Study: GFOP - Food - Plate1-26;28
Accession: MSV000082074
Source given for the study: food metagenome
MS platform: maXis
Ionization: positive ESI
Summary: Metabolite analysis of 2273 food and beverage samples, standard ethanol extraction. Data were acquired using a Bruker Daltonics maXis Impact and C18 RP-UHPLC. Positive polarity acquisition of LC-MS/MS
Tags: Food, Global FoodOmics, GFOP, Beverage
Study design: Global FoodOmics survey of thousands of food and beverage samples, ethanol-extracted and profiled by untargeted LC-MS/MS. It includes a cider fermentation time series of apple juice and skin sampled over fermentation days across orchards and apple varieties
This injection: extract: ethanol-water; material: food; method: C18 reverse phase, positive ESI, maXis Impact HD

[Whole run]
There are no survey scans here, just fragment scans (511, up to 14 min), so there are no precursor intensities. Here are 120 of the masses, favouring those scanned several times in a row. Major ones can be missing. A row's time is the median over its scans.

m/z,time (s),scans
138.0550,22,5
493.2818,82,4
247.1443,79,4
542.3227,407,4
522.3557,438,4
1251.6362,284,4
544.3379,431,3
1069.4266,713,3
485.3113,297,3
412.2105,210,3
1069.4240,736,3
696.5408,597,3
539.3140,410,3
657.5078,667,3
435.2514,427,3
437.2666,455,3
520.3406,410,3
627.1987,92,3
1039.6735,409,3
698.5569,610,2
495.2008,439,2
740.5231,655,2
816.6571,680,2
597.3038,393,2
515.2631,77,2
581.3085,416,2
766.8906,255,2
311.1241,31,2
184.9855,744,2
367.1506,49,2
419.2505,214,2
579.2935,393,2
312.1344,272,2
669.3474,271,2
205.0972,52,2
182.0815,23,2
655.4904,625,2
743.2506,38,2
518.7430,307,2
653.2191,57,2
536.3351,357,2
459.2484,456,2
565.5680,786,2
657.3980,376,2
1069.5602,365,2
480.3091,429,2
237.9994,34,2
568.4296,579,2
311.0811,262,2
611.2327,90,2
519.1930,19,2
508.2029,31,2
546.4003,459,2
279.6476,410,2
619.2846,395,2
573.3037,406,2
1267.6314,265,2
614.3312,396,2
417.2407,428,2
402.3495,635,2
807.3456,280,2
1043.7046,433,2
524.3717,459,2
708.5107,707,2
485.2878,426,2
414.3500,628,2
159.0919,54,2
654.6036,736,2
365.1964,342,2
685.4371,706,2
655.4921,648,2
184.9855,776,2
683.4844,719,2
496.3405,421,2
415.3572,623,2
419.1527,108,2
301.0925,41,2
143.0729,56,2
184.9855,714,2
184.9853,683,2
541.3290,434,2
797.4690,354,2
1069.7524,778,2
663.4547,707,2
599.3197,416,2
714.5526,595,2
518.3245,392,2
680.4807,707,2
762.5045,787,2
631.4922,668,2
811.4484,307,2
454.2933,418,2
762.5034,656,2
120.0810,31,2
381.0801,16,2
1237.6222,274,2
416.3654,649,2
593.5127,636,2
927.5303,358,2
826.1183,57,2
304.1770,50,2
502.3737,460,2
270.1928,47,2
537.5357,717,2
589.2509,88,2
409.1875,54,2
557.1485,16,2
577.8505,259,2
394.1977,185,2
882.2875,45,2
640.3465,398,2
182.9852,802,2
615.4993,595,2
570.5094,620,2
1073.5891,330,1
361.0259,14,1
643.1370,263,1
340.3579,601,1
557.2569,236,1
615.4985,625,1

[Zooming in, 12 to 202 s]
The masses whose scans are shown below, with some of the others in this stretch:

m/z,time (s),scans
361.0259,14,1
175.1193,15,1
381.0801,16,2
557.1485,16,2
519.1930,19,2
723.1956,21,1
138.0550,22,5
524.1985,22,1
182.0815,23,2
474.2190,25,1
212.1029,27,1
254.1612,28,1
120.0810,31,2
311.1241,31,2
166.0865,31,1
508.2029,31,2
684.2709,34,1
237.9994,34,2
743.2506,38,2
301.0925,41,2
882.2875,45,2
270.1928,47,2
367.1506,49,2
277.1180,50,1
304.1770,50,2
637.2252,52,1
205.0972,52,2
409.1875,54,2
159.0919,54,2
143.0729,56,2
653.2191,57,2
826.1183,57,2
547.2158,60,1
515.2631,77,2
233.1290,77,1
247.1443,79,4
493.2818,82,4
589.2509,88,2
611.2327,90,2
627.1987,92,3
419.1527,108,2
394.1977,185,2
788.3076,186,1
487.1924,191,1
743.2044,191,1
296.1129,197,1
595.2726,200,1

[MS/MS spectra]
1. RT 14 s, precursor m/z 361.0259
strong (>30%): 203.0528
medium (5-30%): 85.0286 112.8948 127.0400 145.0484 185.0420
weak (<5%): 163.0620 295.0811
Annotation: Reads as inorganic or metal-containing ion. This scan alone may not settle the call.

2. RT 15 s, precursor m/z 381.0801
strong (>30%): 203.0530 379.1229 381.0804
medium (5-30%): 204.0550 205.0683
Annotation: Composition C15H18NaO10+; not identified further. This scan alone may not settle the call.
Assigned peaks:
- 203.0530 = C6H12NaO6+
- 381.0804 = C15H18NaO10+ precursor

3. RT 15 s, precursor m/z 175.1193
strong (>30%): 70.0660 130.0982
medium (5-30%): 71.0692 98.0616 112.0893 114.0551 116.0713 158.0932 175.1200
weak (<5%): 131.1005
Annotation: Likely Arginine, NC(N)=NCCCC(N)C(=O)O (C6H14N4O2, [M+H]+). Class: Carboxylic acids and derivatives.
Assigned peaks:
- 70.0660 = C4H8N+
- 114.0551 = C5H8NO2+ (loss of CH7N3)
- 116.0713 = C5H10NO2+ from *CCCC(N)C(=O)O
- 130.0982 = C5H12N3O+ (loss of CH3NO)
- 158.0932 = C6H12N3O2+ (loss of NH3)
- 175.1200 = C6H15N4O2+ precursor
Structure candidates for C6H14N4O2 [M+H]+, most likely first:
- Arginine, NC(N)=NCCCC(N)C(=O)O (84%)
- not listed (16%)

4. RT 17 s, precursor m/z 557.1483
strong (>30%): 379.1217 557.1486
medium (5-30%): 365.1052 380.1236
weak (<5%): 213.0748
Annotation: Composition C19H34KO16+; not identified further. This ion alone may not settle the call.

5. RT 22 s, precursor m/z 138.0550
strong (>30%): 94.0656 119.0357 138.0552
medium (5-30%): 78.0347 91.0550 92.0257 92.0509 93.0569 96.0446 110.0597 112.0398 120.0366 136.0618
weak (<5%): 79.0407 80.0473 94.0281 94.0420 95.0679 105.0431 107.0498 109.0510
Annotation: Composition C7H8NO2+; not identified further.

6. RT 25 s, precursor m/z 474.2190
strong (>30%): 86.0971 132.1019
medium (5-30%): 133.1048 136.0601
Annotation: Tentative composition C18H36NO13+. This ion alone may not settle the call.
Assigned peaks:
- 86.0971 = C5H12N+
- 132.1019 = C6H14NO2+
- 136.0601 = C4H10NO4+

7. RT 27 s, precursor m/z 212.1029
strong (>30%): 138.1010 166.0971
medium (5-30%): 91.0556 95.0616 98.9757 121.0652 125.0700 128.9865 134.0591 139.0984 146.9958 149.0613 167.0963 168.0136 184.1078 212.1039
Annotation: Likely formula C9H13N3O3 ([M+H]+, ion C9H14N3O3+). This scan alone may not settle the call.
Assigned peaks:
- 121.0652 = C8H9O+ (loss of CH5N3O2)
- 166.0971 = C8H12N3O+ (loss of CH2O2)
- 184.1078 = C8H14N3O2+ (loss of CO)
- 212.1039 = C9H14N3O3+ precursor

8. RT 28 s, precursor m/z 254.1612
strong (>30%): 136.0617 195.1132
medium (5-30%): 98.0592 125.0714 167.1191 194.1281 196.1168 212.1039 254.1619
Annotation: [M+H]+ of C11H19N5O2; a weak lead is Verpacamide A, NC(N)=NCCCC1NC(=O)C2CCCN2C1=O or something close to it. Class: Carboxylic acids and derivatives.
Assigned peaks:
- 98.0592 = C5H8NO+
- 125.0714 = C6H9N2O+
- 136.0617 = C5H6N5+
- 194.1281 = C10H16N3O+ (loss of CH4N2O)
- 195.1132 = C10H15N2O2+ (loss of CH5N3)
- 254.1619 = C11H20N5O2+ precursor

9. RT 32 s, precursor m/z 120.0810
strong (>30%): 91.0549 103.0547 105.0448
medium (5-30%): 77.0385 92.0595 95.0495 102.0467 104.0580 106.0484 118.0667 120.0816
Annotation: Composition C8H10N+; not identified further. This scan alone may not settle the call.
Assigned peaks:
- 77.0385 = C6H5+ (loss of C2H5N)
- 91.0549 = C7H7+ (loss of CH3N)
- 102.0467 = C8H6+•
- 103.0547 = C8H7+ (loss of NH3)
- 120.0816 = C8H10N+ precursor

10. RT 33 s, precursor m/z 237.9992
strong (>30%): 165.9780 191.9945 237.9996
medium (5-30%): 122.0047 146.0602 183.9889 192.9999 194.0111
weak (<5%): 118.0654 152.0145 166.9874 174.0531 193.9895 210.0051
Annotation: Tentative composition C10H8NO2S2+.
Assigned peaks:
- 118.0654 = C8H8N+
- 146.0602 = C9H8NO+ (loss of COS2)
- 165.9780 = C7H4NS2+ (loss of C3H4O2)
- 183.9889 = C7H6NOS2+ (loss of C3H2O)
- 191.9945 = C9H6NS2+ (loss of CH2O2)
- 210.0051 = C9H8NOS2+ (loss of CO)
- 237.9996 = C10H8NO2S2+ precursor

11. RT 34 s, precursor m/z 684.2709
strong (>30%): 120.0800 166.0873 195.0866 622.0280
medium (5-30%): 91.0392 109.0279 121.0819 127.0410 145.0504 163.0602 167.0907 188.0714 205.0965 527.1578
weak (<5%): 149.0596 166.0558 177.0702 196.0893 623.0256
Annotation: Fragments with one fitting formula: 163.0602 C6H11O5+, 91.0392 C3H7O3+.

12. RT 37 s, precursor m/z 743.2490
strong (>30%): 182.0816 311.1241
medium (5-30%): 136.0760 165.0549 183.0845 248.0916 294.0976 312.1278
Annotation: Fragments with one fitting formula: 136.0760 C8H10NO+. Candidate ion formulas, none certain: C27H43N4O20+, score 0.12.

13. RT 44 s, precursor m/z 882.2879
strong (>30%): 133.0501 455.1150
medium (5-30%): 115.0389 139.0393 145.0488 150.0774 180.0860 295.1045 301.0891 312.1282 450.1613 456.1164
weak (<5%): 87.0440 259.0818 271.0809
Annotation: [2M+NH4]+ of C18H24O12; a weak lead is Licoagroside B, Cc1occc(=O)c1OC1OC(COC(=O)CC(C)(O)CC(=O)O)C(O)C(O)C1O or something close to it. This ion alone may not settle the call.
Assigned peaks:
- 87.0440 = C4H7O2+
- 115.0389 = C5H7O3+
- 133.0501 = C5H9O4+
- 139.0393 = C7H7O3+
- 145.0488 = C6H9O4+
- 180.0860 = C6H14NO5+
- 259.0818 = C11H15O7+
- 271.0809 = C12H15O7+
- 312.1282 = C11H22NO9+
- 450.1613 = C18H28NO12+
- 455.1150 = C30H17NO4+•

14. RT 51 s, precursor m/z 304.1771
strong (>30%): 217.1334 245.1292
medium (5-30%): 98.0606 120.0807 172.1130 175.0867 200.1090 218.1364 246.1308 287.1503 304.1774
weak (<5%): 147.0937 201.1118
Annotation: [M+H]+ of C15H21N5O2; probably N=C(N)NCCCC1NC(=O)C(Cc2ccccc2)NC1=O or a near isomer. Class: Carboxylic acids and derivatives.
Assigned peaks:
- 98.0606 = C5H8NO+
- 120.0807 = C8H10N+
- 172.1130 = C12H14N+
- 175.0867 = C10H11N2O+
- 217.1334 = C13H17N2O+ (loss of C2H5N3O)
- 245.1292 = C14H17N2O2+ (loss of CH5N3)
- 287.1503 = C15H19N4O2+ (loss of NH3)
- 304.1774 = C15H22N5O2+ precursor

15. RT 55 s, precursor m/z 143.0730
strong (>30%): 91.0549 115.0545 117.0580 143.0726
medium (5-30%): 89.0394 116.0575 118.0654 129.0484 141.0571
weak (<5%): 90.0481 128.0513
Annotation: Fragments with one fitting formula: 115.0545 C9H7+, 91.0549 C7H7+.

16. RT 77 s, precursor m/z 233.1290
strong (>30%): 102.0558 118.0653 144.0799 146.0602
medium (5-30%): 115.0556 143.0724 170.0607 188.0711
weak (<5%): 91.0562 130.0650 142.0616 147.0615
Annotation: [M+H]+ of C13H16N2O2; best candidate, uncertain: 2-(dimethylamino)-3-(1H-indol-3-yl)propanoic acid, CN(C)C(Cc1c[nH]c2ccccc12)C(=O)O. Class: Indoles and derivatives.
Assigned peaks:
- 102.0558 = C4H8NO2+
- 118.0653 = C8H8N+
- 130.0650 = C9H8N+
- 143.0724 = C10H9N+•
- 144.0799 = C10H10N+ (loss of C3H7NO2)
- 146.0602 = C9H8NO+ (loss of C4H9NO)
- 170.0607 = C11H8NO+
- 188.0711 = C11H10NO2+ (loss of C2H7N)
Structure candidates for C13H16N2O2 [M+H]+, most likely first:
- 2-(dimethylamino)-3-(1H-indol-3-yl)propanoic acid, CN(C)C(Cc1c[nH]c2ccccc12)C(=O)O (64%)
- not listed (36%)

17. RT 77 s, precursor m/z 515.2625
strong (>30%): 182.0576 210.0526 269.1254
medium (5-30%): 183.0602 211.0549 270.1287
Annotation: Tentative composition C28H36N4NaO4+.
Assigned peaks:
- 182.0576 = C10H9NNaO+
- 210.0526 = C11H9NNaO2+

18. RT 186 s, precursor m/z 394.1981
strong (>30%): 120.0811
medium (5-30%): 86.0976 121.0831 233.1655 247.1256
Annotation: Likely formula C19H27N3O6 ([M+H]+, ion C19H28N3O6+).
Assigned peaks:
- 120.0811 = C8H10N+
- 233.1655 = C14H21N2O+
Structure candidates for C19H27N3O6 [M+H]+, most likely first:
- Leu-Phe-Asp, CC(C)CC(N)C(=O)NC(Cc1ccccc1)C(=O)NC(CC(=O)O)C(=O)O (18%)
- Ile-Phe-Asp, CCC(C)C(N)C(=O)NC(Cc1ccccc1)C(=O)NC(CC(=O)O)C(=O)O (5%)
- not listed (77%)

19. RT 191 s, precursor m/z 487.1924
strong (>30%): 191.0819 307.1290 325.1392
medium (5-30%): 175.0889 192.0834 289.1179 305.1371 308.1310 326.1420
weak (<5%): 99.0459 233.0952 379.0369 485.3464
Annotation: Likely formula C21H30N2O11 ([M+H]+, ion C21H31N2O11+). Class: Diazanaphthalenes.
Assigned peaks:
- 191.0819 = C10H11N2O2+
- 289.1179 = C15H17N2O4+
- 307.1290 = C15H19N2O5+
- 325.1392 = C15H21N2O6+

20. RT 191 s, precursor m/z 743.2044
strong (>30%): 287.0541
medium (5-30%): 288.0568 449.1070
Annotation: Composition C32H39O20+; not identified further.

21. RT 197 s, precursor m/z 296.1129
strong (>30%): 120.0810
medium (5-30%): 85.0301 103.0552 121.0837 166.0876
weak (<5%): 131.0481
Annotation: Likely formula C14H17NO6 ([M+H]+, ion C14H18NO6+). This scan alone may not settle the call.
Assigned peaks:
- 103.0552 = C8H7+
- 120.0810 = C8H10N+

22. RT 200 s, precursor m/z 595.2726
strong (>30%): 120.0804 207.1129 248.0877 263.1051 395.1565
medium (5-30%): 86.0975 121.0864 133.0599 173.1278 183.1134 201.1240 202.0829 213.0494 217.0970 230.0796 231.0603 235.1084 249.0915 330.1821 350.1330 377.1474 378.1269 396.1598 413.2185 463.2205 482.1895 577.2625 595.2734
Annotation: Likely formula C26H38N6O10 ([M+H]+, ion C26H39N6O10+).
Assigned peaks:
- 86.0975 = C5H12N+
- 120.0804 = C8H10N+
- 173.1278 = C8H17N2O2+
- 183.1134 = C9H15N2O2+
- 201.1240 = C9H17N2O3+
- 202.0829 = C7H12N3O4+
- 207.1129 = C11H15N2O2+
- 217.0970 = C12H13N2O2+
- 231.0603 = C6H9N5O5+•
- 235.1084 = C12H15N2O3+
- 248.0877 = C8H14N3O6+
- 263.1051 = C14H11N6+
- 330.1821 = C18H24N3O3+
- 378.1269 = C12H20N5O9+
- 395.1565 = C17H23N4O7+
- 482.1895 = C20H28N5O9+
- 577.2625 = C26H37N6O9+ (loss of H2O)
- 595.2734 = C26H39N6O10+ precursor

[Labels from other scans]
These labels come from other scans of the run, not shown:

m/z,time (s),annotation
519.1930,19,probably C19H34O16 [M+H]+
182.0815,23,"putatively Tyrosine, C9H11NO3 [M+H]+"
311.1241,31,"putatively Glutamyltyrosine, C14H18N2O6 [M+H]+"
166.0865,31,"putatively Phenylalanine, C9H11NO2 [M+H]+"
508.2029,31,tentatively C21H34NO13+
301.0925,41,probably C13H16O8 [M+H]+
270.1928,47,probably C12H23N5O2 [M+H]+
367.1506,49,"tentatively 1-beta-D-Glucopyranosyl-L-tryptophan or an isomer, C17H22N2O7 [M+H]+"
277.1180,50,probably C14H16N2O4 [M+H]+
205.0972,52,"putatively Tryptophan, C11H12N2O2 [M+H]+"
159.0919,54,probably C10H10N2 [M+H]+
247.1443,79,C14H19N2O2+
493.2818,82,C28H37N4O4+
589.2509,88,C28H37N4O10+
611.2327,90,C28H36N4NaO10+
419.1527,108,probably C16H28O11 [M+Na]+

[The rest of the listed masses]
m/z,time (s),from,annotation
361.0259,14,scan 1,probably an inorganic or metal-containing ion
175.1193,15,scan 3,"likely Arginine, C6H14N4O2 [M+H]+"
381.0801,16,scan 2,probably C15H18NaO10+
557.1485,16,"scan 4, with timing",probably [M+K]+ of the molecule that gives 519.1930 (C19H34O16)
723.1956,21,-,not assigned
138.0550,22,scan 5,probably C7H8NO2+
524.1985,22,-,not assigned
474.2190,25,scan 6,tentatively C18H36NO13+
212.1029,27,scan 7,probably C9H13N3O3 [M+H]+
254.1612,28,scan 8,"tentatively Verpacamide A or an isomer, C11H19N5O2 [M+H]+"
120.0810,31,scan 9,probably C8H10N+
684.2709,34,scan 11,not assigned
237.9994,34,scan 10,tentatively C10H8NO2S2+
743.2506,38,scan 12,not assigned
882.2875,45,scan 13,"tentatively Licoagroside B or an isomer, C18H24O12 [2M+NH4]+"
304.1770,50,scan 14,"likely N=C(N)NCCCC1NC(=O)C(Cc2ccccc2)NC1=O or an isomer, C15H21N5O2 [M+H]+"
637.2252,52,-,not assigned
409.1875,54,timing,probably [2M+H]+ of the molecule that gives 205.0972 (putatively Tryptophan)
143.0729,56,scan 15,not assigned
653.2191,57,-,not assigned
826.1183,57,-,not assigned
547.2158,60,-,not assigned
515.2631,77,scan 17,tentatively C28H36N4NaO4+
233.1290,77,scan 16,"tentatively 2-(dimethylamino)-3-(1H-indol-3-yl)propanoic acid, C13H16N2O2 [M+H]+"
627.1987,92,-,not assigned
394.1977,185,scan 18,probably C19H27N3O6 [M+H]+
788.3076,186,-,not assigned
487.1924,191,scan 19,probably C21H30N2O11 [M+H]+
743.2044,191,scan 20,probably C32H39O20+
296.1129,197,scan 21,probably C14H17NO6 [M+H]+
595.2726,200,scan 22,probably C26H38N6O10 [M+H]+

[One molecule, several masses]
- At 19 s, 2 masses probably come from one molecule, C19H34O16: 519.1930 [M+H]+ and 557.1485 [M+K]+.
- At 52 s, 2 masses probably come from one molecule, putatively Tryptophan (C11H12N2O2): 205.0972 [M+H]+ and 409.1875 [2M+H]+.